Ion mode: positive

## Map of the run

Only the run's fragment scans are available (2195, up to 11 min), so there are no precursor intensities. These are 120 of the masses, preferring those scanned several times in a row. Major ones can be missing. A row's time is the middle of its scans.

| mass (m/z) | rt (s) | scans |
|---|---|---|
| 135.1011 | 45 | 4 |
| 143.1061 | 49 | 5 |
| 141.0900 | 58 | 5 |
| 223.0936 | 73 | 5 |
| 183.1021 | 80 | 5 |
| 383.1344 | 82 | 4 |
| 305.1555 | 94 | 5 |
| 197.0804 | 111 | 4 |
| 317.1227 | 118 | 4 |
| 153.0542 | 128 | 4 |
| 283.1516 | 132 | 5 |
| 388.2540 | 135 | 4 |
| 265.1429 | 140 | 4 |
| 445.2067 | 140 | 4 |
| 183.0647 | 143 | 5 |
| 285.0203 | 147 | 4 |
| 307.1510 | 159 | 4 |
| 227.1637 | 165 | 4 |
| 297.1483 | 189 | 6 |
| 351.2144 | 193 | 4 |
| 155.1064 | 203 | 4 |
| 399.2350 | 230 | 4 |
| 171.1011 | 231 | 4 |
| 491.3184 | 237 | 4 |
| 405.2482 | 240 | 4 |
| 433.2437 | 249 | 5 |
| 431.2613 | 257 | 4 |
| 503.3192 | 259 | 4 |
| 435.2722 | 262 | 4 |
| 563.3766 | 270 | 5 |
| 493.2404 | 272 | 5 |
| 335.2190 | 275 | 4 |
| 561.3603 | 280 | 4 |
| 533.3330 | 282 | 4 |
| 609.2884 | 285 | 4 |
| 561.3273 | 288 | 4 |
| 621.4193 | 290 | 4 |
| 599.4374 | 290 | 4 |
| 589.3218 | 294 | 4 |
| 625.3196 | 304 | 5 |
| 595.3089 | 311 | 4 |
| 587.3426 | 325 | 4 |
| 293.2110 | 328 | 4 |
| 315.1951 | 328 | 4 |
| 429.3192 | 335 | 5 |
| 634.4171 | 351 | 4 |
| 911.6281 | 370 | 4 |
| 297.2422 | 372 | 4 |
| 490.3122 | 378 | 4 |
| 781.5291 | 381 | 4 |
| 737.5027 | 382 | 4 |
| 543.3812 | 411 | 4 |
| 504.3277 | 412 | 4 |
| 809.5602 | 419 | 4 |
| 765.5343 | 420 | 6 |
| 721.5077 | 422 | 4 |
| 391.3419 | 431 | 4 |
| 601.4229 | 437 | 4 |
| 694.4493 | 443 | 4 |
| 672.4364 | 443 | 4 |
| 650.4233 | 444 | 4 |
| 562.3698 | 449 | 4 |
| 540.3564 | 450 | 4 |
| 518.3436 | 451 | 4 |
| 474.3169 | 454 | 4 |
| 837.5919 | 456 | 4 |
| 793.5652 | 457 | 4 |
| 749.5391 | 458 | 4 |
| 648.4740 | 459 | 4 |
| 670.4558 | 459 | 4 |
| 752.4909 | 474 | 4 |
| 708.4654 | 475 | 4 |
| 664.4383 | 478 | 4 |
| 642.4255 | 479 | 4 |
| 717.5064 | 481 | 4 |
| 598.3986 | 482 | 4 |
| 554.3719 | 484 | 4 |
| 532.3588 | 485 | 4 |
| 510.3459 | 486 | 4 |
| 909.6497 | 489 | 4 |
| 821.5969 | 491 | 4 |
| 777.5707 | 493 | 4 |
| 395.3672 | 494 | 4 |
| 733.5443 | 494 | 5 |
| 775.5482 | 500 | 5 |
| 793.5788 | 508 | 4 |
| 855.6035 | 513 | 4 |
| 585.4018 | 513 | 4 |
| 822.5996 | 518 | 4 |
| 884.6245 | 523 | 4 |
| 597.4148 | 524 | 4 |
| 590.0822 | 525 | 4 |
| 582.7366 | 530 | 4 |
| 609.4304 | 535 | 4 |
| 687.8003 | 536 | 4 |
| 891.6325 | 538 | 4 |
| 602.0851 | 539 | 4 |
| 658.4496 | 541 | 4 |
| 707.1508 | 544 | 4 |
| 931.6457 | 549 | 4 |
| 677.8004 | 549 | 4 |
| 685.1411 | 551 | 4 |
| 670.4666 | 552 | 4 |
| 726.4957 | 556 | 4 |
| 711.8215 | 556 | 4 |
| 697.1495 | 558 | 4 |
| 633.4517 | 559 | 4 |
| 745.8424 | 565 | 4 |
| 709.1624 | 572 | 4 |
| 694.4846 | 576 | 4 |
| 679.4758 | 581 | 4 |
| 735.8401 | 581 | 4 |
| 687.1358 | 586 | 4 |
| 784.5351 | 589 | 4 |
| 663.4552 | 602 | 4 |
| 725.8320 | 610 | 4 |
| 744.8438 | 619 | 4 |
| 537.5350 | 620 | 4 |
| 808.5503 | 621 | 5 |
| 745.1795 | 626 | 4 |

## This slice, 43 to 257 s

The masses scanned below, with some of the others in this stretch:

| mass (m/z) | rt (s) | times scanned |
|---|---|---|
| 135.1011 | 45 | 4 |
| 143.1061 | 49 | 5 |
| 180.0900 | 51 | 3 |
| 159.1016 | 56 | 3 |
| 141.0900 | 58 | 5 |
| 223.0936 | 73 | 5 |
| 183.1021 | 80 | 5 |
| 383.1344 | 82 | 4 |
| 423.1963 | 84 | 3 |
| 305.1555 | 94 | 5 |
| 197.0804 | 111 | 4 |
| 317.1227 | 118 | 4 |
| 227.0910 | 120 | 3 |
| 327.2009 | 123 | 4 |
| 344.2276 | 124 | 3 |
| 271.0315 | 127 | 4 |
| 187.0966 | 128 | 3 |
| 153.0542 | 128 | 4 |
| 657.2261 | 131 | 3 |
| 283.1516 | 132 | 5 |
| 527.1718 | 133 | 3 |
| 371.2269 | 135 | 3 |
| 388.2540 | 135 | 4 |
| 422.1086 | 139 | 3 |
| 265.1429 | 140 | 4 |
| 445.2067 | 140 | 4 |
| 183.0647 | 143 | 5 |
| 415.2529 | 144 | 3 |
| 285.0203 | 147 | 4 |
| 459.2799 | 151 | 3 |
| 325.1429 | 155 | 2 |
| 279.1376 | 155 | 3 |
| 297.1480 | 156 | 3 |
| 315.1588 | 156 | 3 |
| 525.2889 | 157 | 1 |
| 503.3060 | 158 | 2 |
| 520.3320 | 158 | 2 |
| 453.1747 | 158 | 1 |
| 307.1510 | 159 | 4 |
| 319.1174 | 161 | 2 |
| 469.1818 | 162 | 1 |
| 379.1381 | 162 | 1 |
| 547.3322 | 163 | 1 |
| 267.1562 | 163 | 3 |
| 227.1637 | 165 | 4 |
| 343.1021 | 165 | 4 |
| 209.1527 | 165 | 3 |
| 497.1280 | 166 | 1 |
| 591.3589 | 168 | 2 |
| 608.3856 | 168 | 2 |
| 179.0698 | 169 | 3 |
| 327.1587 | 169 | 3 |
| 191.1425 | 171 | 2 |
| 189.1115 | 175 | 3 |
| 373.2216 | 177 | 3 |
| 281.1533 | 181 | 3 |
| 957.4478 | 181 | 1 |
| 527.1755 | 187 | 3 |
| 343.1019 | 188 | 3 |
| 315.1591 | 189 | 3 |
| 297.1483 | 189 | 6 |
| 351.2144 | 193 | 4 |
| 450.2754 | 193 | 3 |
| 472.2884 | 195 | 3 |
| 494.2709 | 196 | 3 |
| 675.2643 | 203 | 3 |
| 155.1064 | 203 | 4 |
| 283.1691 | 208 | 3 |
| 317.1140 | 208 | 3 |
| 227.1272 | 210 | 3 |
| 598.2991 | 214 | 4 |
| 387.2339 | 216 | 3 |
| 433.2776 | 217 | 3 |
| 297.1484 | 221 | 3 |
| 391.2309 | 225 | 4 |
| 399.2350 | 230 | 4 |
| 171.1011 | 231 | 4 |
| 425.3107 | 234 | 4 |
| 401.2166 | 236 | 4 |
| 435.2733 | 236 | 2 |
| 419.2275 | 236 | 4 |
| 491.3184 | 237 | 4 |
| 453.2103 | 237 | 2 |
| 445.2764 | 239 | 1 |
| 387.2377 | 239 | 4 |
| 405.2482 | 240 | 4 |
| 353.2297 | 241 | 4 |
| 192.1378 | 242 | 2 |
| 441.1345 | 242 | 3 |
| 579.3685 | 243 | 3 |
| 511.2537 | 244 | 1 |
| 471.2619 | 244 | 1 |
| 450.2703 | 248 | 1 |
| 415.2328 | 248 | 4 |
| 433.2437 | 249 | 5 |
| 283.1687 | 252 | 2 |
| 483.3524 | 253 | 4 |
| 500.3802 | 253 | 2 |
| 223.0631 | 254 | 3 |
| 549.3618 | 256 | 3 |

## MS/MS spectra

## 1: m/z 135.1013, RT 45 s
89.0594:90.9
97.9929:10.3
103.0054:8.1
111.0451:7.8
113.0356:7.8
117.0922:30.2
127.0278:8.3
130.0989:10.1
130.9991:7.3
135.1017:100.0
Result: C6H15O3+; most likely C6H14O3 as [M+H]+. No structure assigned. (p = 0.90). Class: Organooxygen compounds.
Chance of each structure for C6H14O3 [M+H]+:
2-(2-Ethoxyethoxy)ethanol, CCOCCOCCO, p=28%
none of these, p=72%
Assigned peaks:
135.1017 = C6H15O3+ (precursor)
89.0594 = C4H9O2+ (loss of C2H6O)

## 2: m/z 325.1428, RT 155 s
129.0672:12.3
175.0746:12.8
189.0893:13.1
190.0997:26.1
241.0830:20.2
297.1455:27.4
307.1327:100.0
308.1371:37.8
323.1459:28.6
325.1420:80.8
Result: The ion is C20H21O4+. A better scan would help confirm this.

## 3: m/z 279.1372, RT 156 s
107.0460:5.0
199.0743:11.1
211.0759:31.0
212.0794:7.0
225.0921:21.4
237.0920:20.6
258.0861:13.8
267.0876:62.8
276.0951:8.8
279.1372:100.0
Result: Best ion formula, uncertain: C19H19O2+. A better scan would help confirm this.

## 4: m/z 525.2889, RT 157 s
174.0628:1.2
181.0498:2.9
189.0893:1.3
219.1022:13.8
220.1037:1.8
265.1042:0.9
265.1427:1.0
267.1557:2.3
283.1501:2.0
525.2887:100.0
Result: Best ion formula, uncertain: C22H46NaO12+. Another ion of the same compound would help confirm this.

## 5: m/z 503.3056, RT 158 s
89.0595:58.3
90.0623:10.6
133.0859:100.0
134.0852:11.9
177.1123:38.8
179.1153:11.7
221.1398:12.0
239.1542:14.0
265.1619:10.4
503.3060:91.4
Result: Likely undecaethylene glycol, OCCOCCOCCOCCOCCOCCOCCOCCOCCOCCOCCO (C22H46O12, [M+H]+). (p = 0.83). Class: Organooxygen compounds.
Chance of each structure for C22H46O12 [M+H]+:
undecaethylene glycol, OCCOCCOCCOCCOCCOCCOCCOCCOCCOCCOCCO, p=83%
none of these, p=17%
Assigned peaks:
503.3060 = C22H47O12+ (precursor)
177.1123 = C8H17O4+
133.0859 = C6H13O3+
89.0595 = C4H9O2+

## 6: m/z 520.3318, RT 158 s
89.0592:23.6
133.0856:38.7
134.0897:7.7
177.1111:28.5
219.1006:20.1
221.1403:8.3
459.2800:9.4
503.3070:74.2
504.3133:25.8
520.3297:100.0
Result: Appears at about the same time as scan 5, and together they fit one molecule, C22H46O12, as [M+H]+ there and [M+NH4]+ here. So this ion is probably C22H50NO12+.
Assigned peaks:
520.3297 = C22H50NO12+ (precursor)
459.2800 = C20H43O11+ (loss of C2H7NO)
221.1403 = C13H19NO2+•
219.1006 = C13H15O3+
177.1111 = C8H17O4+
133.0856 = C6H13O3+
89.0592 = C4H9O2+

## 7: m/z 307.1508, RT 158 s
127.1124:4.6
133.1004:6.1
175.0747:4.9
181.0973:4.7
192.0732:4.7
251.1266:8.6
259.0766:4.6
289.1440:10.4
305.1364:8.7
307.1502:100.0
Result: Best ion formula, uncertain: C15H24NaO5+. A better scan would help confirm this.

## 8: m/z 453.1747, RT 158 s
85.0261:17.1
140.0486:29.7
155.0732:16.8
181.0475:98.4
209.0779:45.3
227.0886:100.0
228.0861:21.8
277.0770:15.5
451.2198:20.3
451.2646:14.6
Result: Best ion formula, uncertain: C22H29O10+. A better scan would help confirm this. Some main peaks are unassigned, so the spectrum may be mixed.

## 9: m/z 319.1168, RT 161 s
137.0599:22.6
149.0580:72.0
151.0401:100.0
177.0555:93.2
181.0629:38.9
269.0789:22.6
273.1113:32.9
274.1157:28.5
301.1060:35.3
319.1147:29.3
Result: C17H19O6+; most likely C17H18O6 as [M+H]+. No structure assigned.

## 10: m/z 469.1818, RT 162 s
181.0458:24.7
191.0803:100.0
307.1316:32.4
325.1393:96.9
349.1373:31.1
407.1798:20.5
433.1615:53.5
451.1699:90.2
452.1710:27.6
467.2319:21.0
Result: Best ion formula, uncertain: C24H30NaO8+. A better scan would help confirm this. (p = 0.79).
Assigned peaks:
451.1699 = C24H28NaO7+ (loss of H2O)
407.1798 = C23H28NaO5+ (loss of CH2O3)
325.1393 = C18H22NaO4+
307.1316 = C20H19O3+
181.0458 = C7H10NaO4+

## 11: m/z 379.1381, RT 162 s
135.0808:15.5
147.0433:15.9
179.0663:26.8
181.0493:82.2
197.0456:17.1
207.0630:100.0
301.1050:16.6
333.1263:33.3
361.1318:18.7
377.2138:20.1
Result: The ion is C19H23O8+. A better scan would help confirm this.

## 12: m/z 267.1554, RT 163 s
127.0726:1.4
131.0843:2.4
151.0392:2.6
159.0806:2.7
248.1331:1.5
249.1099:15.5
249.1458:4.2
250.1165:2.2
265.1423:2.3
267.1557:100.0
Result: Best ion formula, uncertain: C13H24NaO4+. A better scan would help confirm this.

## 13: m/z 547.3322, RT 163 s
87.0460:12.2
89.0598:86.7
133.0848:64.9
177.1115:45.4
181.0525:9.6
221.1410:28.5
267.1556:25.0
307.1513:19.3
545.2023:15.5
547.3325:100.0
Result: [M+H]+ of C24H50O13; best candidate, uncertain: dodecaethylene glycol, OCCOCCOCCOCCOCCOCCOCCOCCOCCOCCOCCOCCO. (p = 0.65).
Chance of each structure for C24H50O13 [M+H]+:
dodecaethylene glycol, OCCOCCOCCOCCOCCOCCOCCOCCOCCOCCOCCOCCO, p=65%
none of these, p=35%
Assigned peaks:
547.3325 = C24H51O13+ (precursor)
177.1115 = C8H17O4+
133.0848 = C6H13O3+
89.0598 = C4H9O2+

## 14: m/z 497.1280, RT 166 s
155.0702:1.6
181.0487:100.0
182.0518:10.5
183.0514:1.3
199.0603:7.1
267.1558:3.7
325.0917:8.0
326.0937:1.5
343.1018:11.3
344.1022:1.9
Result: C22H25O13+; most likely C22H24O13 as [M+H]+. No structure assigned. (p = 1.00). Class: Tannins.
Chance of each structure for C22H24O13 [M+H]+:
COc1cc(C(=O)OCC2OC(Oc3ccc(O)c(C(=O)O)c3)C(O)C(O)C2O)cc(OC)c1O, p=24%
none of these, p=76%
Assigned peaks:
343.1018 = C15H19O9+
325.0917 = C15H17O8+
199.0603 = C9H11O5+
181.0487 = C9H9O4+

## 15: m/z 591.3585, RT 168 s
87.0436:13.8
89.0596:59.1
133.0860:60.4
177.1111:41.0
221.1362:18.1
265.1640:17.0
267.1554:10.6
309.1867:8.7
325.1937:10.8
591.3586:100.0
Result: Likely HO-PEG13-OH, OCCOCCOCCOCCOCCOCCOCCOCCOCCOCCOCCOCCOCCO (C26H54O14, [M+H]+). (p = 0.86). Class: Organooxygen compounds.
Chance of each structure for C26H54O14 [M+H]+:
HO-PEG13-OH, OCCOCCOCCOCCOCCOCCOCCOCCOCCOCCOCCOCCOCCO, p=86%
none of these, p=14%
Assigned peaks:
591.3586 = C26H55O14+ (precursor)
325.1937 = C25H25+
265.1640 = C12H25O6+
177.1111 = C8H17O4+
133.0860 = C6H13O3+
89.0596 = C4H9O2+
87.0436 = C4H7O2+

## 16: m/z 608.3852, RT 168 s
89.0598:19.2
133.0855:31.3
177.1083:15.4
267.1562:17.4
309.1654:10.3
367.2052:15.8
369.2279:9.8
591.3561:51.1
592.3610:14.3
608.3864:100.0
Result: Appears at about the same time as scan 15, and the two masses fit one molecule, C26H54O14, as [M+H]+ there and [M+NH4]+ here. Likely HO-PEG13-OH, OCCOCCOCCOCCOCCOCCOCCOCCOCCOCCOCCOCCOCCO (C26H54O14, [M+NH4]+).

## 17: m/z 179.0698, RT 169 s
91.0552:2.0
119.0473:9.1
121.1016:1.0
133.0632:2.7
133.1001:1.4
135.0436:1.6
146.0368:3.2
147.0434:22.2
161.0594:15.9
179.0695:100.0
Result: [M+H]+ of C10H10O3; best candidate, uncertain: Coniferyl aldehyde, COc1cc(C=CC=O)ccc1O. A better scan would help confirm this. (p = 0.67).
Chance of each structure for C10H10O3 [M+H]+:
Coniferyl aldehyde, COc1cc(C=CC=O)ccc1O, p=67%
3-(3-hydroxy-4-methoxyphenyl)prop-2-enal, COc1ccc(C=CC=O)cc1O, p=4%
none of these, p=29%
Assigned peaks:
179.0695 = C10H11O3+ (precursor)
161.0594 = C10H9O2+ (loss of H2O)
147.0434 = C9H7O2+ (loss of CH4O)
135.0436 = C8H7O2+ (loss of C2H4O)

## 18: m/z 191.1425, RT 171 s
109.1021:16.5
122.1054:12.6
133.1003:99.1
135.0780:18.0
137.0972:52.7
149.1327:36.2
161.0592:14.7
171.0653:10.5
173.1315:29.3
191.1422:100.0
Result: The ion is C13H19O+. (p = 0.93).
Chance of each structure for C13H18O [M+H]+:
Megastigmatrienone, C=CC=CC1C(C)=CC(=O)CC1(C)C, p=17%
tricyclo[4.4.3.01,6]tridec-3-en-11-one, O=C1CCC23CC=CCC12CCCC3, p=15%
4-(2,6,6-Trimethylcyclohexa-1,3-dienyl)but-3-en-2-one, CC(=O)C=CC1=C(C)C=CCC1(C)C, p=3%
none of these, p=65%
Assigned peaks:
191.1422 = C13H19O+ (precursor)
173.1315 = C13H17+ (loss of H2O)
149.1327 = C11H17+ (loss of C2H2O)
133.1003 = C10H13+ (loss of C3H6O)

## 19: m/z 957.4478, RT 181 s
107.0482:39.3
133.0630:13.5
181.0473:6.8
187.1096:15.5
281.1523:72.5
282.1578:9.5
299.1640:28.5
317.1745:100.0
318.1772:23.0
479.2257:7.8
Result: The ion is C50H69O18+. (p = 0.94).
Assigned peaks:
479.2257 = C25H35O9+
317.1745 = C19H25O4+
299.1640 = C19H23O3+
281.1523 = C19H21O2+
107.0482 = C7H7O+

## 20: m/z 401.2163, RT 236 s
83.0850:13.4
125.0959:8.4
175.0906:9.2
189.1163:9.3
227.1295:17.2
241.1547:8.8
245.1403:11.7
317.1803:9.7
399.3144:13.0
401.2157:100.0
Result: Best ion formula, uncertain: C20H33O8+. A better scan would help confirm this.

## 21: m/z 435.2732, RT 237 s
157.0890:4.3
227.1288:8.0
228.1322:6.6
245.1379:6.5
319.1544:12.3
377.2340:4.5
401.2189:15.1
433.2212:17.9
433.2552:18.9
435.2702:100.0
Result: Best ion formula, uncertain: C25H39O6+. A better scan would help confirm this.

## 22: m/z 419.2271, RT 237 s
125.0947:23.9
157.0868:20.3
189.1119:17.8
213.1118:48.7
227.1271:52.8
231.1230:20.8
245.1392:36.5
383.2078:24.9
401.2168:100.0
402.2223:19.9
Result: Best ion formula, uncertain: C21H31N4O5+. A better scan would help confirm this. (p = 0.81).
Assigned peaks:
401.2168 = C21H29N4O4+ (loss of H2O)
383.2078 = C21H27N4O3+ (loss of 2 H2O)
245.1392 = C13H17N4O+
227.1271 = C12H19O4+

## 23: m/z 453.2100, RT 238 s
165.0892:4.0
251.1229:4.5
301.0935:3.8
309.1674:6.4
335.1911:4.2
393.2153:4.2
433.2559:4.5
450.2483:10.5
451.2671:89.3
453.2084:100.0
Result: Best ion formula, uncertain: C21H34NaO9+. Another ion of the same compound would help confirm this.

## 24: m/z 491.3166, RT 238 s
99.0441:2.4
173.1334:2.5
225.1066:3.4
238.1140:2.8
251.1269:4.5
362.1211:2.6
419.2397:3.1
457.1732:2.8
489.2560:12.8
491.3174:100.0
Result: By mass alone: 99.0441 C5H7O2+. No formula scored well. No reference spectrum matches.

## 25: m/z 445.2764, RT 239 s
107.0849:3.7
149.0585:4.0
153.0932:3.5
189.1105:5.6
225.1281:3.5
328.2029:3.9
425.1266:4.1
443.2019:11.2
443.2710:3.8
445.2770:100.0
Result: By mass alone: 107.0849 C8H11+. No formula scored well. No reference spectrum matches.

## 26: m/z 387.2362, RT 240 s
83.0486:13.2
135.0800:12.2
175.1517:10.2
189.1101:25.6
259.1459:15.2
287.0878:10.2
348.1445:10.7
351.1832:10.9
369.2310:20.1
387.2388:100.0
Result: Best ion formula, uncertain: C20H35O7+. A better scan would help confirm this.

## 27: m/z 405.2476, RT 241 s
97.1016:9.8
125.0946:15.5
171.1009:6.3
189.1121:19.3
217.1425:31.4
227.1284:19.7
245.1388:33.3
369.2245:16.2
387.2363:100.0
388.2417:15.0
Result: Best ion formula, uncertain: C20H37O8+.
Assigned peaks:
387.2363 = C20H35O7+ (loss of H2O)
369.2245 = C20H33O6+ (loss of 2 H2O)
217.1425 = C11H21O4+
189.1121 = C9H17O4+
171.1009 = C9H15O3+
97.1016 = C7H13+

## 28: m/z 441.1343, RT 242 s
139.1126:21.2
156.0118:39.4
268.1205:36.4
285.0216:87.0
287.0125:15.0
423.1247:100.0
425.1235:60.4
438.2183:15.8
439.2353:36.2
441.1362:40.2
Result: Best ion formula, uncertain: C19H26ClN4O4S+. (p = 0.61).
Assigned peaks:
441.1362 = C19H26ClN4O4S+ (precursor)
423.1247 = C19H24ClN4O3S+ (loss of H2O)
287.0125 = C12H12ClO4S+
285.0216 = C12H12ClNO3S+•
268.1205 = C13H19ClN3O+
156.0118 = C6H6NO2S+

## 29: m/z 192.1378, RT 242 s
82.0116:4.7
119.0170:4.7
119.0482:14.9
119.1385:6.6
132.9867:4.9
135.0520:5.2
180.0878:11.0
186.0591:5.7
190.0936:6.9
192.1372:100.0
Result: The ion is C12H18NO+. A better scan would help confirm this.

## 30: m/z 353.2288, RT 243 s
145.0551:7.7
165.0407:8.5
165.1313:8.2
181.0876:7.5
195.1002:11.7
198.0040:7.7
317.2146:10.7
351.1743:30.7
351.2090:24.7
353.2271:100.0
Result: No formula scored well. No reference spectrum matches.

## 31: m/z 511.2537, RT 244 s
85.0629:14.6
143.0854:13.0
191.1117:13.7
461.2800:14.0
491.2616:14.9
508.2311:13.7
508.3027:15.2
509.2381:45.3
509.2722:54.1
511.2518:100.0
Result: Best ion formula, uncertain: C24H40NaO10+. Another ion of the same compound would help confirm this.

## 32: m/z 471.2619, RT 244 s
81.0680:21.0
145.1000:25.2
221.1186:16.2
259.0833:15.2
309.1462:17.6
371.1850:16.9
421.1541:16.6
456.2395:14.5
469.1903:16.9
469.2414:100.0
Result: By mass alone: 145.1000 C11H13+. No formula scored well. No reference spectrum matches.

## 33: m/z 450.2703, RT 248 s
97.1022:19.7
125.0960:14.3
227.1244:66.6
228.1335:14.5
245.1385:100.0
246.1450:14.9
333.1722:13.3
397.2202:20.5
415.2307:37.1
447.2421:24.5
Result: Best ion formula, uncertain: C21H40NO9+.
Assigned peaks:
415.2307 = C21H35O8+ (loss of H2O + NH3)
397.2202 = C21H33O7+ (loss of 2 H2O + NH3)
245.1385 = C12H21O5+
125.0960 = C8H13O+

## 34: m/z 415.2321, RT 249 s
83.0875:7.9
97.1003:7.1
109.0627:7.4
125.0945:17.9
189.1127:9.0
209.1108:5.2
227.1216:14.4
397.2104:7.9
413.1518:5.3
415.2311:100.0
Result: Best ion formula, uncertain: C21H35O8+. A better scan would help confirm this.

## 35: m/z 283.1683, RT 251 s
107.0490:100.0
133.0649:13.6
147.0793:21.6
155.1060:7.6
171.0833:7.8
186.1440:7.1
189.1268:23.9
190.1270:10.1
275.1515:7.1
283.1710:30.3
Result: C19H23O2+; most likely C19H22O2 as [M+H]+. No structure assigned. A better scan would help confirm this. (p = 0.73).
Assigned peaks:
283.1710 = C19H23O2+ (precursor)
189.1268 = C13H17O+ (loss of C6H6O)
155.1060 = C9H15O2+
147.0793 = C10H11O+
133.0649 = C9H9O+
107.0490 = C7H7O+

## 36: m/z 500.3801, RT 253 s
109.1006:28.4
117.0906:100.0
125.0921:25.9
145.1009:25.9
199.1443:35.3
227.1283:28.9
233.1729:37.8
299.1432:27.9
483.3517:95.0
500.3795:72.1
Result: Best ion formula, uncertain: C24H54NO9+. A better scan would help confirm this.

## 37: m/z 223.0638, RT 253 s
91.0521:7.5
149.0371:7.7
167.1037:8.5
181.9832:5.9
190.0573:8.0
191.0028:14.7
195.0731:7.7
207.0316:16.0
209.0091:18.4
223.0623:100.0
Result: Likely siloxane background ion. A better scan would help confirm this. (p = 0.93)

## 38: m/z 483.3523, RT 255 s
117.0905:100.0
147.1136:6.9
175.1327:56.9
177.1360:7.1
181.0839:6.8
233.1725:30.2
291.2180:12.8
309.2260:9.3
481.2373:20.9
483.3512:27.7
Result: Likely PPG (8), CC(O)COC(C)COC(C)COC(C)COC(C)COC(C)COC(C)COC(C)CO (C24H50O9, [M+H]+). (p = 0.83). Class: Organooxygen compounds.
Chance of each structure for C24H50O9 [M+H]+:
PPG (8), CC(O)COC(C)COC(C)COC(C)COC(C)COC(C)COC(C)COC(C)CO, p=83%
CC(O)COC(C)COC(C)COC(C)COCC(C)OCC(C)OCC(C)OCC(C)O, p=4%
none of these, p=13%
Assigned peaks:
483.3512 = C24H51O9+ (precursor)
309.2260 = C15H33O6+
175.1327 = C9H19O3+
117.0905 = C6H13O2+

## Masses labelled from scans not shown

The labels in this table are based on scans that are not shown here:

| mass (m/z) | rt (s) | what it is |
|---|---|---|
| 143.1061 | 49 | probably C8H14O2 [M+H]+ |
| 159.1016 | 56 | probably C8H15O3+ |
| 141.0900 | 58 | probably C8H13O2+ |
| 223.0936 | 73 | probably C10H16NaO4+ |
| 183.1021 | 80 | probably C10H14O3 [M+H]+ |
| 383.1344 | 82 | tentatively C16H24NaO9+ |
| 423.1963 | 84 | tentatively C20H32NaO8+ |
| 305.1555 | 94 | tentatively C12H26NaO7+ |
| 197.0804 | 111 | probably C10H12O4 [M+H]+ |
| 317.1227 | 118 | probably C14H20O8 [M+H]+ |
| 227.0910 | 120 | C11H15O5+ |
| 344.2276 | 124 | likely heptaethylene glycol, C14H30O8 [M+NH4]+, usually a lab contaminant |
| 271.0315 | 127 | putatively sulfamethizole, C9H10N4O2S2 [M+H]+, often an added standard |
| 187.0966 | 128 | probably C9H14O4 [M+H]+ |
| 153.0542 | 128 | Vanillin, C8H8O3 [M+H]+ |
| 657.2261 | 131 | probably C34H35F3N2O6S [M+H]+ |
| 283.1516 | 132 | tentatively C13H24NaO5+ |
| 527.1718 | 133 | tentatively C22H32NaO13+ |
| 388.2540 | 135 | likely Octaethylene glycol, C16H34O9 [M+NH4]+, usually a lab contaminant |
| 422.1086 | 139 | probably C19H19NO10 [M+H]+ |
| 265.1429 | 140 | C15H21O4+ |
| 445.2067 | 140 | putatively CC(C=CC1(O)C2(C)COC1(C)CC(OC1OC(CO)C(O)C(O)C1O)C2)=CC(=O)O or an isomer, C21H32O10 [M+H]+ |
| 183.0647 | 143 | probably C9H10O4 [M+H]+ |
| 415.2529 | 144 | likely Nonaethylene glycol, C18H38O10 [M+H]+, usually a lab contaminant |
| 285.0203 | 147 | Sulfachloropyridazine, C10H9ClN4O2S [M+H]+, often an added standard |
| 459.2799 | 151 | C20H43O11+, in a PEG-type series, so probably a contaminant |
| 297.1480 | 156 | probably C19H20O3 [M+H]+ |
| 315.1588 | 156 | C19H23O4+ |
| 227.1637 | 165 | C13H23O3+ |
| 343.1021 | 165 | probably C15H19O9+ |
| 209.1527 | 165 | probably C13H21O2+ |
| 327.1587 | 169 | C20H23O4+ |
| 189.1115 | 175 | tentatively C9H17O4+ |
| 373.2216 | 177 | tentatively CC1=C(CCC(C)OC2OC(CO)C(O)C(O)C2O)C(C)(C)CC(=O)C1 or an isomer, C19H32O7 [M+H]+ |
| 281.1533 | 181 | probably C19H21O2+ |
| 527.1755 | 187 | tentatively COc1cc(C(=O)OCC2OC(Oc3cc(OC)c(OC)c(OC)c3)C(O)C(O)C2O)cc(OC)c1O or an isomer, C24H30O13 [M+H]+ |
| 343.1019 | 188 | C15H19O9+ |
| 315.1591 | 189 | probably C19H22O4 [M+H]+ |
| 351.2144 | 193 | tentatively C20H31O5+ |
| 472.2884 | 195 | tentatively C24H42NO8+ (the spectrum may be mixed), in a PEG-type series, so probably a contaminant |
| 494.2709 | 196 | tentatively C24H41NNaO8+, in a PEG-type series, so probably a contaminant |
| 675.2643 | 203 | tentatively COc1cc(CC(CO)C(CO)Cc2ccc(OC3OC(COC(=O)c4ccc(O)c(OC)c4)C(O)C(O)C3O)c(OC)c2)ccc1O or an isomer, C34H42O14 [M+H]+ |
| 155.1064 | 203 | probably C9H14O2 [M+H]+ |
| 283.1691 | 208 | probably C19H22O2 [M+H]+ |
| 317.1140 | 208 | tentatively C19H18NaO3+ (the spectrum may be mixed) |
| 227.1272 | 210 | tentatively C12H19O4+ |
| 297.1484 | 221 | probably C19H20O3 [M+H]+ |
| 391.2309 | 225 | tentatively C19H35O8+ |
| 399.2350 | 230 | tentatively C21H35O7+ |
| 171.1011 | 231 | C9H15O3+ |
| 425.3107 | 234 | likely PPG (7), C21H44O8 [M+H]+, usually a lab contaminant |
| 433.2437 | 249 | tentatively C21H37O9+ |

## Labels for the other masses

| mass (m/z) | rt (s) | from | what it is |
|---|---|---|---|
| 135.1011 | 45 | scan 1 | probably C6H14O3 [M+H]+ |
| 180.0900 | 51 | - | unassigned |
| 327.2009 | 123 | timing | probably [M+H]+ of the molecule that gives 344.2276 (likely heptaethylene glycol), usually a lab contaminant |
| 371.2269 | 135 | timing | probably [M+H]+ of the molecule that gives 388.2540 (likely Octaethylene glycol), usually a lab contaminant |
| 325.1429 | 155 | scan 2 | probably C20H21O4+ |
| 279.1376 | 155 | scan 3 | tentatively C19H19O2+ |
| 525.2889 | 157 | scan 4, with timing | probably [M+Na]+ of the molecule that gives 503.3060 (likely undecaethylene glycol), usually a lab contaminant |
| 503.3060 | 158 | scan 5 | likely undecaethylene glycol, C22H46O12 [M+H]+, usually a lab contaminant |
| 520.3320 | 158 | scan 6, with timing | probably [M+NH4]+ of the molecule that gives 503.3060 (likely undecaethylene glycol), usually a lab contaminant |
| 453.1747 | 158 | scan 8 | tentatively C22H29O10+ (the spectrum may be mixed) |
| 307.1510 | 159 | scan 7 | tentatively C15H24NaO5+ |
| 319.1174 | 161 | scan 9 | probably C17H18O6 [M+H]+ |
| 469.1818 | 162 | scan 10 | tentatively C24H30NaO8+ |
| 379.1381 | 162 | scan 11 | probably C19H23O8+ |
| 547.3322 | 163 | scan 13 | tentatively dodecaethylene glycol, C24H50O13 [M+H]+, usually a lab contaminant |
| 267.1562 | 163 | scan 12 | tentatively C13H24NaO4+ |
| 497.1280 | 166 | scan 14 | probably C22H24O13 [M+H]+ |
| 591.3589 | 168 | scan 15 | likely HO-PEG13-OH, C26H54O14 [M+H]+, usually a lab contaminant |
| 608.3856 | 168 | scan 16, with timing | probably [M+NH4]+ of the molecule that gives 591.3589 (likely HO-PEG13-OH), usually a lab contaminant |
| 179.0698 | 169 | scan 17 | tentatively Coniferyl aldehyde, C10H10O3 [M+H]+ |
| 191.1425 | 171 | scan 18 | C13H19O+ |
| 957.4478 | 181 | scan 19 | C50H69O18+ |
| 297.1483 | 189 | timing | probably [M+H-H2O]+ of the molecule that gives 315.1591 (C19H22O4) |
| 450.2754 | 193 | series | probably an ethoxylated polymer, in a series 44.026 Da apart in neutral mass |
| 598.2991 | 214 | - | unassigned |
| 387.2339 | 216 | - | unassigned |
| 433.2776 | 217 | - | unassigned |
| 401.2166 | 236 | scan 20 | tentatively C20H33O8+ |
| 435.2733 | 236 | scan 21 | tentatively C25H39O6+ |
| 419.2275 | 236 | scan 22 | tentatively C21H31N4O5+ |
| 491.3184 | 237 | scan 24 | unassigned |
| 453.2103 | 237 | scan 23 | tentatively C21H34NaO9+ |
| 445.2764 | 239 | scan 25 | unassigned |
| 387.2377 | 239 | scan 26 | tentatively C20H35O7+ |
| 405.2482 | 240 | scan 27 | tentatively C20H37O8+ |
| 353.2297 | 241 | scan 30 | unassigned |
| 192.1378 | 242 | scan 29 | probably C12H18NO+ |
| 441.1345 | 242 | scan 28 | tentatively C19H26ClN4O4S+ |
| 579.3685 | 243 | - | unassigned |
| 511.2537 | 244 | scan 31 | tentatively C24H40NaO10+ |
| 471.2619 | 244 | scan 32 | unassigned |
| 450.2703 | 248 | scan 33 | tentatively C21H40NO9+ |
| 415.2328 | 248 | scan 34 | tentatively C21H35O8+ |
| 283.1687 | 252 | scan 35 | probably C19H22O2 [M+H]+ |
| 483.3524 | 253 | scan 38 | likely PPG (8), C24H50O9 [M+H]+, usually a lab contaminant |
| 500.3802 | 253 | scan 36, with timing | probably [M+NH4]+ of the molecule that gives 483.3524 (likely PPG (8)), usually a lab contaminant |
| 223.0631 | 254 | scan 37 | probably a siloxane background ion |
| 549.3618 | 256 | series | probably an ethoxylated polymer, in a series 44.026 Da apart in neutral mass |

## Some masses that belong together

- At 124 s, 2 masses probably come from one molecule, likely heptaethylene glycol (C14H30O8), usually a lab contaminant: 344.2276 [M+NH4]+ and 327.2009 [M+H]+.
- At 135 s, 2 masses probably come from one molecule, likely Octaethylene glycol (C16H34O9), usually a lab contaminant: 388.2540 [M+NH4]+ and 371.2269 [M+H]+.
- At 158 s, 3 masses probably come from one molecule, likely undecaethylene glycol (C22H46O12), usually a lab contaminant: 503.3060 [M+H]+, 525.2889 [M+Na]+ and 520.3320 [M+NH4]+.
- At 168 s, 2 masses probably come from one molecule, likely HO-PEG13-OH (C26H54O14), usually a lab contaminant: 591.3589 [M+H]+ and 608.3856 [M+NH4]+.
- At 189 s, 2 masses probably come from one molecule, C19H22O4: 315.1591 [M+H]+ and 297.1483 [M+H-H2O]+.
- At 253 s, 2 masses probably come from one molecule, likely PPG (8) (C24H50O9), usually a lab contaminant: 483.3524 [M+H]+ and 500.3802 [M+NH4]+.